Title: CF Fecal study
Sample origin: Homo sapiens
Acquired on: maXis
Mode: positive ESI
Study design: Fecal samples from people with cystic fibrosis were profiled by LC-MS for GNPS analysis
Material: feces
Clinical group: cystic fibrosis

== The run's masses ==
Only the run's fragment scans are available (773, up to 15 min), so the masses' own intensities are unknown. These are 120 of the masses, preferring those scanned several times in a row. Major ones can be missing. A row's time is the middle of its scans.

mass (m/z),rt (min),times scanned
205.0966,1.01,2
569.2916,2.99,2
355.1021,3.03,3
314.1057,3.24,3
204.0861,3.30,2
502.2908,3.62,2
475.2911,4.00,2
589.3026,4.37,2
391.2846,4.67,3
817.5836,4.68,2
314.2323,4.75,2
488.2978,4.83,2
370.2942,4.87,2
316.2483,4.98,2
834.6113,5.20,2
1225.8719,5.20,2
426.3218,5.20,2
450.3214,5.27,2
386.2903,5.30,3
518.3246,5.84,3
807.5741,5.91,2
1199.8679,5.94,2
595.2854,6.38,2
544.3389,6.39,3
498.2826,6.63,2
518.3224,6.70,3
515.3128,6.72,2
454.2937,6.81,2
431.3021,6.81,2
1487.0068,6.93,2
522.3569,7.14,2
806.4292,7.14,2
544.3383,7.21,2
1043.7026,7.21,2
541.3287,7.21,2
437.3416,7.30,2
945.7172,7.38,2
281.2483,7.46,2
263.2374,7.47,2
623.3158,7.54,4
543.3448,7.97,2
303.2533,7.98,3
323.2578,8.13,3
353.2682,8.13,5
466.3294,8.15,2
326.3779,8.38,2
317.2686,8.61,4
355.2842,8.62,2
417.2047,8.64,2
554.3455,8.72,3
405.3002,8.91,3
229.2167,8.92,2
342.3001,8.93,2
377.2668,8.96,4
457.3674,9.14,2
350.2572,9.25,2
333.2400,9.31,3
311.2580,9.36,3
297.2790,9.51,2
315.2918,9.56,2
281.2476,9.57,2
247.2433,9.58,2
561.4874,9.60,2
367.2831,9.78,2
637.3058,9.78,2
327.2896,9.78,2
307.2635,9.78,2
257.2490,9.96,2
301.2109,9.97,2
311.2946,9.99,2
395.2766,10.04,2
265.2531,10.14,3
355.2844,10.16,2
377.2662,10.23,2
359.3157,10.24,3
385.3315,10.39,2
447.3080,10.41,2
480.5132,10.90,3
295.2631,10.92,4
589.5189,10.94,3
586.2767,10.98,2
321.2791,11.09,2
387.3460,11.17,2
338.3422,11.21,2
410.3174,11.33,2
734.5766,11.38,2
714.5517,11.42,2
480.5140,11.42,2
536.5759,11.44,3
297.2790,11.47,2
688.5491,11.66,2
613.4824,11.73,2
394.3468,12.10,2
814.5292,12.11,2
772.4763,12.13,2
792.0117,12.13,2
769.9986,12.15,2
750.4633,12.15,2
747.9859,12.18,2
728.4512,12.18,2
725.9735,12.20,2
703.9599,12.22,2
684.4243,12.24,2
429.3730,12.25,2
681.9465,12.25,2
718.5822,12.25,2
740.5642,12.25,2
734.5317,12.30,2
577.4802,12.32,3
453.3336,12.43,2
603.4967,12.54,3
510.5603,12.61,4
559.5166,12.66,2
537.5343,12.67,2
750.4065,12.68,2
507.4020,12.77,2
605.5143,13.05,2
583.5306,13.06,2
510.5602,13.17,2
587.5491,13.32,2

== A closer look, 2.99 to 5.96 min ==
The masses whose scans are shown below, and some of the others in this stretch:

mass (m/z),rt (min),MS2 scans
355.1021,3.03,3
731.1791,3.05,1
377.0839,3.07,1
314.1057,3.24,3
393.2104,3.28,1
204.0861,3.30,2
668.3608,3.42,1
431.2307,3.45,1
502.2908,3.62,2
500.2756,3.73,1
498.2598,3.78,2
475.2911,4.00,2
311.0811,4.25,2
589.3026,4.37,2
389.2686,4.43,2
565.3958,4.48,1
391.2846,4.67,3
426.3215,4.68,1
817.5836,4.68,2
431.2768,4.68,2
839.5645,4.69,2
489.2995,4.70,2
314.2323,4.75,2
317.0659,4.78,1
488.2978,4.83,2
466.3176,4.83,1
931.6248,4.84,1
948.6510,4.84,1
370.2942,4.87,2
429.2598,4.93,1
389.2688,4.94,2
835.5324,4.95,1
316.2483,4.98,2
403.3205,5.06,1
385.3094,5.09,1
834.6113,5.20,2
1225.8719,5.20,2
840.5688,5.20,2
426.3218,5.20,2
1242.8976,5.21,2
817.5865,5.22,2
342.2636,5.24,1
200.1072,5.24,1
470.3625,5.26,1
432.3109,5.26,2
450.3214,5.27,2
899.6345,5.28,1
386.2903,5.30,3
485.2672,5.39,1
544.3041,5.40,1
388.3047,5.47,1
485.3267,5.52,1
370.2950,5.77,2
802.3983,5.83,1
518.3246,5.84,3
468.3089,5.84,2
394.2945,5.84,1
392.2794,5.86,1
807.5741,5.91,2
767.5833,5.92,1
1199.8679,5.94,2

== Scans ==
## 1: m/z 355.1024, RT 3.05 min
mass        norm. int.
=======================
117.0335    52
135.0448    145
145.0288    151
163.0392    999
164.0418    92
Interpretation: Putatively Chlorogenic Acid (C16H18O9, [M+H]+): O=C(C=Cc1ccc(O)c(O)c1)OC1CC(O)(C(=O)O)CC(O)C1O Alternative with the same formula: Cryptochlorogenic acid (O=C(C=Cc1ccc(O)c(O)c1)OC1C(O)CC(O)(C(=O)O)CC1O).
Assigned peaks:
- 117.0335 C8H5O+
- 135.0448 C8H7O2+
- 145.0288 C9H5O2+
- 163.0392 C9H7O3+

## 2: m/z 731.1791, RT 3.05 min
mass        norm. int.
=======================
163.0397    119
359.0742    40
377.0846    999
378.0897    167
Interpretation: Elutes with scan 1, and the two masses fit one molecule, C16H18O9, as [M+H]+ there and [2M+Na]+ here. So this ion is probably C32H36NaO18+.
Assigned peaks:
- 163.0397 C9H7O3+

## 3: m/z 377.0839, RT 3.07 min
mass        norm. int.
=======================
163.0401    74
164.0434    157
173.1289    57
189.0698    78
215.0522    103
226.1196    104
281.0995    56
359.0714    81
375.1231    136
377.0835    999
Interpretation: Elutes with scan 1, and the two masses fit one molecule, C16H18O9, as [M+H]+ there and [M+Na]+ here. That would make the ion C16H18NaO9+.

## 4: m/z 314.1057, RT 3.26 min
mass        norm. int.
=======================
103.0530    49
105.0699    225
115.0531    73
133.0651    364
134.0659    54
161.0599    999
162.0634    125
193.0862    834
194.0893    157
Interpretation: Ion formula C14H20NO5S+; adduct and structure open. (p = 0.99).
Assigned peaks:
- 105.0699 C8H9+
- 115.0531 C9H7+
- 133.0651 C9H9O+
- 161.0599 C10H9O2+
- 193.0862 C11H13O3+

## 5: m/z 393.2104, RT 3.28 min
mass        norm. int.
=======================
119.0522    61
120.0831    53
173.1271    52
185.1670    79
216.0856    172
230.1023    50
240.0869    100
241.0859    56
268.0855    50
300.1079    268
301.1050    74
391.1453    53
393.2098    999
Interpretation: Best ion formula, uncertain: C16H34NaO9+. This ion alone may not settle the call.

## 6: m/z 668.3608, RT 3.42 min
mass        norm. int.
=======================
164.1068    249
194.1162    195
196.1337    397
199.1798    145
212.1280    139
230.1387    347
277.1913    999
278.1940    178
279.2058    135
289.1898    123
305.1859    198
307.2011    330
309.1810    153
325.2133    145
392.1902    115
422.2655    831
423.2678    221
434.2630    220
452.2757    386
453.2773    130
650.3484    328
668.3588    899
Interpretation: Best formula C39H46FN5O4 as [M+H]+; not identified further.
Assigned peaks:
- 164.1068 C10H14NO+
- 199.1798 C11H23N2O+
- 289.1898 C17H25N2O2+
- 309.1810 C16H25N2O4+
- 325.2133 C17H29N2O4+
- 422.2655 C25H34N4O2+•
- 434.2630 C29H35FO2+•
- 452.2757 C32H35FN+
- 650.3484 C39H45FN5O3+ loss of H2O
- 668.3588 C39H47FN5O4+ precursor

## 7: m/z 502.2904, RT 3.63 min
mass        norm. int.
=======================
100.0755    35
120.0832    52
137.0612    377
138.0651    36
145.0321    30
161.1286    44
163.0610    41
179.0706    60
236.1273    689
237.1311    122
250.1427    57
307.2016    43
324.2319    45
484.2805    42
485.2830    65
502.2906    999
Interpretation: Likely formula C27H39N3O6 ([M+H]+, ion C27H40N3O6+). (p = 0.98).
Assigned peaks:
- 100.0755 C5H10NO+
- 161.1286 C7H17N2O2+
- 179.0706 C10H11O3+
- 236.1273 C13H18NO3+
- 250.1427 C14H20NO3+
- 307.2016 C17H27N2O3+
- 324.2319 C22H30NO+
- 484.2805 C27H38N3O5+ loss of H2O
- 502.2906 C27H40N3O6+ precursor
Chance of each structure for C27H39N3O6 [M+H]+:
- COc1cc(CCC(=O)NCCCCNCCCNC(=O)CCc2ccc(O)c(OC)c2)ccc1O (in silico) (20%)
- COc1ccc(CCC(=O)NCCCCNCCCNC(=O)CCc2ccc(OC)c(O)c2)cc1O (in silico) (4%)
- none of these (76%)

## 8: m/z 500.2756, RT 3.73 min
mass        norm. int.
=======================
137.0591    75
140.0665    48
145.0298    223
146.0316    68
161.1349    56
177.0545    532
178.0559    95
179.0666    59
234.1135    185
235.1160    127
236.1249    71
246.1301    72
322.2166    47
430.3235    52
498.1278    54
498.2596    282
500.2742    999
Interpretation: Likely formula C27H37N3O6 ([M+H]+, ion C27H38N3O6+). (p = 0.93).
Assigned peaks:
- 137.0591 C8H9O2+
- 177.0545 C10H9O3+
- 179.0666 C5H11N2O5+
- 234.1135 C13H16NO3+
- 322.2166 C22H28NO+
- 500.2742 C27H38N3O6+ precursor
Chance of each structure for C27H37N3O6 [M+H]+:
- COc1cc(C=CC(=O)NCCCNCCCCNC(=O)CCc2ccc(O)c(OC)c2)ccc1O (in silico) (8%)
- COc1cc(C=CC(=O)NCCCCNCCCNC(=O)CCc2ccc(O)c(OC)c2)ccc1O (in silico) (8%)
- COc1cc(C=CC(=O)NCCCCNCCCNC(O)C=Cc2ccc(O)c(OC)c2)ccc1O (6%)
- none of these (78%)

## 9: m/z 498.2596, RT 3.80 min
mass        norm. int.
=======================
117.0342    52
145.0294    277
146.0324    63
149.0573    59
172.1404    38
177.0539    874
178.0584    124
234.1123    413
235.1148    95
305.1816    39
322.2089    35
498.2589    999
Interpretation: [M+H]+ of C27H35N3O6; probably Di-feruloyl-spermidine, COc1cc(C=CC(=O)NCCCCNCCCNC(=O)C=Cc2ccc(O)c(OC)c2)ccc1O or a near isomer. (p = 0.90). Likely class: Phenols.
Assigned peaks:
- 117.0342 C8H5O+
- 177.0539 C10H9O3+
- 234.1123 C13H16NO3+
- 498.2589 C27H36N3O6+ precursor
Chance of each structure for C27H35N3O6 [M+H]+:
- Di-feruloyl-spermidine, COc1cc(C=CC(=O)NCCCCNCCCNC(=O)C=Cc2ccc(O)c(OC)c2)ccc1O (38%)
- COc1cc(C=CC(=O)NCCCN(CCCCN)C(=O)C=Cc2ccc(O)c(OC)c2)ccc1O (14%)
- COc1cc(C=CC(=O)NCCCCN(CCCN)C(=O)C=Cc2ccc(O)c(OC)c2)ccc1O (10%)
- none of these (38%)

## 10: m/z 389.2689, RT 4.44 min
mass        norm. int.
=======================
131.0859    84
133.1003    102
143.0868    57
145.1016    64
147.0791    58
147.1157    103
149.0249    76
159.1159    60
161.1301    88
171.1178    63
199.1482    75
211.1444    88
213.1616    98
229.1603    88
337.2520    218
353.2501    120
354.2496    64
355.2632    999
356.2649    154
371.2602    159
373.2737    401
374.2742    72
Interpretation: Ion formula C24H37O4+; adduct and structure open.

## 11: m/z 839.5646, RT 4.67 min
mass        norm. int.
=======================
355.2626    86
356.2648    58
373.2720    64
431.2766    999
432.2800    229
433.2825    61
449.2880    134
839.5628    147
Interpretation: Ion formula C48H80NaO10+; adduct and structure open. (p = 1.00). Likely class: Steroids and steroid derivatives.
Assigned peaks:
- 355.2626 C24H35O2+
- 839.5628 C48H80NaO10+ precursor

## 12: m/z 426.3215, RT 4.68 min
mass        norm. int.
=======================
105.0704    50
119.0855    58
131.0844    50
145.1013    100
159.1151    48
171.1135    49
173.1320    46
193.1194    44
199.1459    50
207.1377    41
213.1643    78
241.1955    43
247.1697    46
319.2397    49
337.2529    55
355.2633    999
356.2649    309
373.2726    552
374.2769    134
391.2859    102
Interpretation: [M+NH4]+ of C24H40O5: cholic acid, CC(CCC(=O)O)C1CCC2C3C(O)CC4CC(O)CCC4(C)C3CC(O)C12C, or an isomer much like it. (p = 0.97). Likely class: Steroids and steroid derivatives.
Assigned peaks:
- 105.0704 C8H9+
- 119.0855 C9H11+
- 131.0844 C10H11+
- 145.1013 C11H13+
- 173.1320 C13H17+
- 207.1377 C13H19O2+
- 213.1643 C16H21+
- 337.2529 C24H33O+
- 355.2633 C24H35O2+
- 373.2726 C24H37O3+ loss of 2 H2O + NH3
- 391.2859 C24H39O4+ loss of H2O + NH3
Chance of each structure for C24H40O5 [M+NH4]+:
- cholic acid, CC(CCC(=O)O)C1CCC2C3C(O)CC4CC(O)CCC4(C)C3CC(O)C12C (44%)
- Muricholic acid, CC(CCC(=O)O)C1CCC2C3C(O)C(O)C4CC(O)CCC4(C)C3CCC12C (10%)
- CC(CCC(=O)O)C1C(O)CC2C3C(O)CC4CCCCC4(C)C3CC(O)C21C (7%)
- CC(CCC(=O)O)C1CC(O)C2C3CCC4CC(O)CCC4(C)C3C(O)CC12C (5%)
- 1,3,12-Trihydroxycholan-24-oic acid, CC(CCC(=O)O)C1CCC2C3CCC4CC(O)CC(O)C4(C)C3CC(O)C12C (4%)
- none of these (30%)

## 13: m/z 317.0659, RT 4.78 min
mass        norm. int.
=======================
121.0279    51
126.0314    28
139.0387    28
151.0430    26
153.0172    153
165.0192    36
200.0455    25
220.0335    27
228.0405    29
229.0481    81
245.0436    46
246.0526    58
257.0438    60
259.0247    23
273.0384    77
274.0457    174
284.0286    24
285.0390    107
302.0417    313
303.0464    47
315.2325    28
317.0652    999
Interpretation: Ion formula C16H13O7+; adduct and structure open. (p = 1.00). Likely class: Flavonoids.
Assigned peaks:
- 121.0279 C7H5O2+
- 139.0387 C7H7O3+
- 153.0172 C7H5O4+
- 229.0481 C13H9O4+ loss of C3H4O3
- 245.0436 C13H9O5+ loss of C3H4O2
- 246.0526 C13H10O5+•
- 257.0438 C14H9O5+ loss of C2H4O2
- 259.0247 C13H7O6+ loss of C3H6O
- 273.0384 C14H9O6+ loss of C2H4O
- 274.0457 C14H10O6+•
- 285.0390 C15H9O6+ loss of CH4O
- 302.0417 C15H10O7+•
- 317.0652 C16H13O7+ precursor

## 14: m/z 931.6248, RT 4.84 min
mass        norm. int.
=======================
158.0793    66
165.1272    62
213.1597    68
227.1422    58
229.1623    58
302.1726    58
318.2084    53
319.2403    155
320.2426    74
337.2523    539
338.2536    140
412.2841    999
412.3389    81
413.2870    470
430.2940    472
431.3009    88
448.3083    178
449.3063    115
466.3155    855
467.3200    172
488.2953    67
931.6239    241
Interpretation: Ion formula C52H87N2O12+; adduct and structure open. (p = 1.00).
Assigned peaks:
- 165.1272 C11H17O+
- 213.1597 C11H21N2O2+
- 227.1422 C16H19O+
- 319.2403 C24H31+
- 337.2523 C24H33O+
- 412.2841 C26H38NO3+
- 430.2940 C26H40NO4+
- 431.3009 C23H43O7+
- 448.3083 C29H40N2O2+•
- 449.3063 C30H41O3+
- 466.3155 C26H44NO6+
- 488.2953 C35H38NO+
- 931.6239 C52H87N2O12+ precursor

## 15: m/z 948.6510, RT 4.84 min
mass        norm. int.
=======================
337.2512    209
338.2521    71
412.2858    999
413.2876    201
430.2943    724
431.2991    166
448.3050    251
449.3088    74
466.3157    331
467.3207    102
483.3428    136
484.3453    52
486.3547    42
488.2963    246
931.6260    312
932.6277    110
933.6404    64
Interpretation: [2M+NH4]+ of C26H43NO6; a weak lead is glycocholic acid, CC(CCC(=O)NCC(=O)O)C1CCC2C3C(O)CC4CC(O)CCC4(C)C3CC(O)C12C or something close to it. This ion alone may not settle the call. (p = 0.54).
Assigned peaks:
- 337.2512 C24H33O+
- 412.2858 C26H38NO3+
- 430.2943 C26H40NO4+
- 448.3050 C26H42NO5+
- 466.3157 C26H44NO6+
- 483.3428 C26H47N2O6+
- 931.6260 C52H87N2O12+ loss of NH3

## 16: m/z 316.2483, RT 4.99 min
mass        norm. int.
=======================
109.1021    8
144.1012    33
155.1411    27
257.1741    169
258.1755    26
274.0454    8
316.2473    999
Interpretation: Ion formula C17H34NO4+; adduct and structure open. (p = 0.99). Likely class: Fatty Acyls.
Assigned peaks:
- 144.1012 C7H14NO2+
- 257.1741 C14H25O4+ loss of C3H9N
- 316.2473 C17H34NO4+ precursor

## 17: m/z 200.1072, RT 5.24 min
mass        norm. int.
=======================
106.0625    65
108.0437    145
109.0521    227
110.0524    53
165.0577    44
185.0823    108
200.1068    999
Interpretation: Likely formula C13H13NO ([M+H]+, ion C13H14NO+). (p = 0.98). Likely class: Benzene and substituted derivatives.
Assigned peaks:
- 108.0437 C6H6NO+ loss of C7H8
- 109.0521 C6H7NO+•
- 185.0823 C12H11NO+•
- 200.1068 C13H14NO+ precursor

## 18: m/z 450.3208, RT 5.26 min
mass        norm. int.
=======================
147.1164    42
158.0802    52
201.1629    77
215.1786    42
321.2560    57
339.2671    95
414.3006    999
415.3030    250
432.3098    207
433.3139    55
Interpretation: [M+H]+ of Glycoursodeoxycholic acid (C26H43NO5); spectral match. C12C(O)CC3CC(O)CCC3(C)C1CCC1(C)C(C(C)CCC(=O)NCC(=O)O)CCC21.
Assigned peaks:
- 147.1164 C11H15+
- 158.0802 C7H12NO3+ from *C(C)CCC(=O)NCC(=O)O
- 201.1629 C15H21+
- 215.1786 C16H23+
- 321.2560 C24H33+
- 339.2671 C24H35O+
- 414.3006 C26H40NO3+ loss of 2 H2O
- 432.3098 C26H42NO4+ loss of H2O

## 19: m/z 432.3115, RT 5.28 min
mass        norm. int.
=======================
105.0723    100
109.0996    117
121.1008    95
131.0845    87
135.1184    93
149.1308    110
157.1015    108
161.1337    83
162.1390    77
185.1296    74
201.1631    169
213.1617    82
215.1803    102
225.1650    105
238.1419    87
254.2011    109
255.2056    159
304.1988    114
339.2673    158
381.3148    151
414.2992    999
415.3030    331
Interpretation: Comes out with scan 18, and together they fit one molecule, C26H43NO5, as [M+H]+ there and [M+H-H2O]+ here. That would make the ion C26H42NO4+.
Assigned peaks:
- 121.1008 C9H13+
- 131.0845 C10H11+
- 157.1015 C12H13+
- 201.1631 C15H21+
- 215.1803 C16H23+
- 254.2011 C19H26+•
- 339.2673 C24H35O+ loss of C2H7NO3
- 414.2992 C26H40NO3+ loss of H2O

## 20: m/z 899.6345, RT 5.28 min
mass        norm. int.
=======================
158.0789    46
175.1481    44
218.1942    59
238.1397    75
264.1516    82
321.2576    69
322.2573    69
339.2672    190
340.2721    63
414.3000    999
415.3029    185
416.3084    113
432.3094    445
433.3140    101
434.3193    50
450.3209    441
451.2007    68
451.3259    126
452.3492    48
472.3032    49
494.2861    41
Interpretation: Appears at about the same time as scan 18, and together they fit one molecule, C26H43NO5, as [M+H]+ there and [2M+H]+ here. So this ion is probably C52H87N2O10+.
Assigned peaks:
- 175.1481 C13H19+
- 321.2576 C24H33+
- 322.2573 C16H36NO5+
- 339.2672 C24H35O+
- 414.3000 C26H40NO3+
- 416.3084 C30H40O+•
- 432.3094 C26H42NO4+
- 450.3209 C26H44NO5+
- 451.2007 C29H27N2O3+
- 472.3032 C28H42NO5+

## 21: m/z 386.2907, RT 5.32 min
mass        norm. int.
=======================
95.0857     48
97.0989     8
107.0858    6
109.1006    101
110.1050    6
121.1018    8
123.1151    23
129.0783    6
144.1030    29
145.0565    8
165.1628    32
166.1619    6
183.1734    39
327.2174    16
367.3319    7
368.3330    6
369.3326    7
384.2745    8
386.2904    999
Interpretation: Ion formula C21H40NO5+; adduct and structure open. (p = 1.00).
Assigned peaks:
- 95.0857 C7H11+
- 107.0858 C8H11+
- 109.1006 C8H13+
- 121.1018 C9H13+
- 165.1628 C12H21+
- 183.1734 C12H23O+
- 327.2174 C18H31O5+ loss of C3H9N
- 386.2904 C21H40NO5+ precursor

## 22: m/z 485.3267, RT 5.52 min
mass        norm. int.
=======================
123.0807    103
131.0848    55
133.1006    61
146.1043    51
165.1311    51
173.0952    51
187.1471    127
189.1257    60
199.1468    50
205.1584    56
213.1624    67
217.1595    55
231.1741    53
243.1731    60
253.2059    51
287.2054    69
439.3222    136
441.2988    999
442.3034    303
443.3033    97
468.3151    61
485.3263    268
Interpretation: Ion formula C30H45O5+; adduct and structure open. (p = 0.98).
Assigned peaks:
- 123.0807 C8H11O+
- 131.0848 C10H11+
- 133.1006 C10H13+
- 173.0952 C12H13O+
- 187.1471 C14H19+
- 199.1468 C15H19+
- 205.1584 C14H21O+
- 213.1624 C16H21+
- 217.1595 C15H21O+
- 231.1741 C16H23O+
- 243.1731 C17H23O+
- 439.3222 C29H43O3+ loss of CH2O2
- 441.2988 C28H41O4+ loss of C2H4O
- 485.3263 C30H45O5+ precursor
Chance of each structure for C30H44O5 [M+H]+:
- CC1(C(=O)O)CCC2(C)CCC3(C)C(=CC(=O)C4C5(C)CCC(=O)OC(C)(C)C5CCC43C)C2C1 (9%)
- CC1(C(=O)O)CCC2(C)CCC3(C)C(CC(=O)C4C5(C)C=C(O)C(=O)C(C)(C)C5CCC43C)C2C1 (5%)
- none of these (86%)

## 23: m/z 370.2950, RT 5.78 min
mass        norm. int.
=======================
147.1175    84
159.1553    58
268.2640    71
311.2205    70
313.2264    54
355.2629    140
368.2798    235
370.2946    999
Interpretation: Best ion formula, uncertain: C21H40NO4+. A better scan would help confirm this.

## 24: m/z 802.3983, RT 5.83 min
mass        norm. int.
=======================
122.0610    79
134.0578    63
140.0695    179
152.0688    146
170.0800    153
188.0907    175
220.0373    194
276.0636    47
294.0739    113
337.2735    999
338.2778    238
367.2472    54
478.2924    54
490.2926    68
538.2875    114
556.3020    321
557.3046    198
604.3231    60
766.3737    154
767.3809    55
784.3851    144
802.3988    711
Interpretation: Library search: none. No confident formula. Losses from the precursor: H2O to 784.3851, 2 H2O to 766.3737.

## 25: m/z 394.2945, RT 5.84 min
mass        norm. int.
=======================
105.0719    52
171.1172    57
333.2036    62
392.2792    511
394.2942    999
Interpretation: Best ion formula, uncertain: C23H40NO4+. A better scan would help confirm this.

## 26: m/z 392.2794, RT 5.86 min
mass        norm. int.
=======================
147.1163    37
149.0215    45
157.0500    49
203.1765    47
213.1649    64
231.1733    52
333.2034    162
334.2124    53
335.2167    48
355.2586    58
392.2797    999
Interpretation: Best ion formula, uncertain: C23H38NO4+. A better scan would help confirm this.

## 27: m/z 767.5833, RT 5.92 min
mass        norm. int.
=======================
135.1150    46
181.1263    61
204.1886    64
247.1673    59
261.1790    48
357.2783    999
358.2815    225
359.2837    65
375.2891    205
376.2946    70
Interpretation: Best ion formula, uncertain: C48H79O7+. This ion alone may not settle the call. (p = 0.68).
Assigned peaks:
- 357.2783 C24H37O2+
- 375.2891 C24H39O3+

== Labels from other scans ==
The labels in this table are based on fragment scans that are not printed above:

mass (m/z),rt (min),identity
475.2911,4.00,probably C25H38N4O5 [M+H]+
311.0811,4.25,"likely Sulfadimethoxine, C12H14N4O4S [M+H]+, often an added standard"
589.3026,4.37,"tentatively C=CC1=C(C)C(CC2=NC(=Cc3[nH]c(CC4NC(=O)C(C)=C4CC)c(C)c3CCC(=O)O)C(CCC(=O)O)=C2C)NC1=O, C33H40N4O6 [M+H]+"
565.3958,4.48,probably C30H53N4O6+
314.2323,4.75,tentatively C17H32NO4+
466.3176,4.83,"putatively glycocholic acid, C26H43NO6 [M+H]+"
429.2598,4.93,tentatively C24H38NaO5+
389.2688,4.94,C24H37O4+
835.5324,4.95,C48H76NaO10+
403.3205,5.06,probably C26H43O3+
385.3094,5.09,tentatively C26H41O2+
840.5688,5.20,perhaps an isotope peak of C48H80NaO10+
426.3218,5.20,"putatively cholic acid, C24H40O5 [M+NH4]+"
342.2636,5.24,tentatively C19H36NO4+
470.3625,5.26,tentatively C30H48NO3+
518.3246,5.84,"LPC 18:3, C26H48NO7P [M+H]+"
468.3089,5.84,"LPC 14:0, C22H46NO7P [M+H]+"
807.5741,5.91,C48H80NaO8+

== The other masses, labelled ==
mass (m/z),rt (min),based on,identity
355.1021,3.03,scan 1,"putatively Chlorogenic Acid or an isomer, C16H18O9 [M+H]+"
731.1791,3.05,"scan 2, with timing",probably [2M+Na]+ of the molecule that gives 355.1021 (putatively Chlorogenic Acid or an isomer)
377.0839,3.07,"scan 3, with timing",probably [M+Na]+ of the molecule that gives 355.1021 (putatively Chlorogenic Acid or an isomer)
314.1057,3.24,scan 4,C14H20NO5S+
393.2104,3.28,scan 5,tentatively C16H34NaO9+
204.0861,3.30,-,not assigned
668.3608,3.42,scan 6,probably C39H46FN5O4 [M+H]+
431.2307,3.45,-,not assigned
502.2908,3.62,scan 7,probably C27H39N3O6 [M+H]+
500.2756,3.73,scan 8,probably C27H37N3O6 [M+H]+
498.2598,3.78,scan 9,"likely Di-feruloyl-spermidine or an isomer, C27H35N3O6 [M+H]+"
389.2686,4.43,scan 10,probably C24H37O4+
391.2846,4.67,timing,probably [M+H-H2O]+ of the molecule that gives 426.3215 (cholic acid or an isomer)
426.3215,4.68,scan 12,"cholic acid or an isomer, C24H40O5 [M+NH4]+"
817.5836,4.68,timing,probably [2M+H]+ of the molecule that gives 426.3215 (cholic acid or an isomer)
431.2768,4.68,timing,probably [M+Na]+ of the molecule that gives 426.3215 (cholic acid or an isomer)
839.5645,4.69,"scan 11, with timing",probably [2M+Na]+ of the molecule that gives 426.3215 (cholic acid or an isomer)
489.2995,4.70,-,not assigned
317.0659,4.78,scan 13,C16H13O7+
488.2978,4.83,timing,probably [M+Na]+ of the molecule that gives 466.3176 (putatively glycocholic acid)
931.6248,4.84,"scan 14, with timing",probably [2M+H]+ of the molecule that gives 466.3176 (putatively glycocholic acid)
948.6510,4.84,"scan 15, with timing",probably [2M+NH4]+ of the molecule that gives 466.3176 (putatively glycocholic acid)
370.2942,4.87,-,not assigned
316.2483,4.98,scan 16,C17H34NO4+
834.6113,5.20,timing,probably [2M+NH4]+ of the molecule that gives 426.3218 (putatively cholic acid)
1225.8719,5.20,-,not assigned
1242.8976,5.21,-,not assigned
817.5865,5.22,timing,probably [2M+H]+ of the molecule that gives 426.3218 (putatively cholic acid)
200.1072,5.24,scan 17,probably C13H13NO [M+H]+
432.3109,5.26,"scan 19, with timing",probably [M+H-H2O]+ of the molecule that gives 450.3214 (putatively Glycoursodeoxycholic acid)
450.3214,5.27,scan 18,"putatively Glycoursodeoxycholic acid, C26H43NO5 [M+H]+"
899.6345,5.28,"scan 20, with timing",probably [2M+H]+ of the molecule that gives 450.3214 (putatively Glycoursodeoxycholic acid)
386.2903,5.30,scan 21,C21H40NO5+
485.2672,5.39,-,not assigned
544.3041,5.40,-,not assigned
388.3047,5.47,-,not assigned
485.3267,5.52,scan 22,C30H45O5+
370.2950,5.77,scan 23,tentatively C21H40NO4+
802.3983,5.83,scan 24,not assigned
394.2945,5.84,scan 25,tentatively C23H40NO4+
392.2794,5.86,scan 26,tentatively C23H38NO4+
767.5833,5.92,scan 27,tentatively C48H79O7+
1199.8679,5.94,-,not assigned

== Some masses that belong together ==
- At 3.03 min, 3 masses probably come from one molecule, putatively Chlorogenic Acid or an isomer (C16H18O9): 355.1021 [M+H]+, 377.0839 [M+Na]+ and 731.1791 [2M+Na]+.
- At 4.68 min, 5 masses probably come from one molecule, cholic acid or an isomer (C24H40O5): 426.3215 [M+NH4]+, 431.2768 [M+Na]+, 391.2846 [M+H-H2O]+, 817.5836 [2M+H]+ and 839.5645 [2M+Na]+.
- At 4.83 min, 4 masses probably come from one molecule, putatively glycocholic acid (C26H43NO6): 466.3176 [M+H]+, 488.2978 [M+Na]+, 931.6248 [2M+H]+ and 948.6510 [2M+NH4]+.
- At 5.20 min, 3 masses probably come from one molecule, putatively cholic acid (C24H40O5): 426.3218 [M+NH4]+, 817.5865 [2M+H]+ and 834.6113 [2M+NH4]+.
- At 5.27 min, 3 masses probably come from one molecule, putatively Glycoursodeoxycholic acid (C26H43NO5): 450.3214 [M+H]+, 432.3109 [M+H-H2O]+ and 899.6345 [2M+H]+.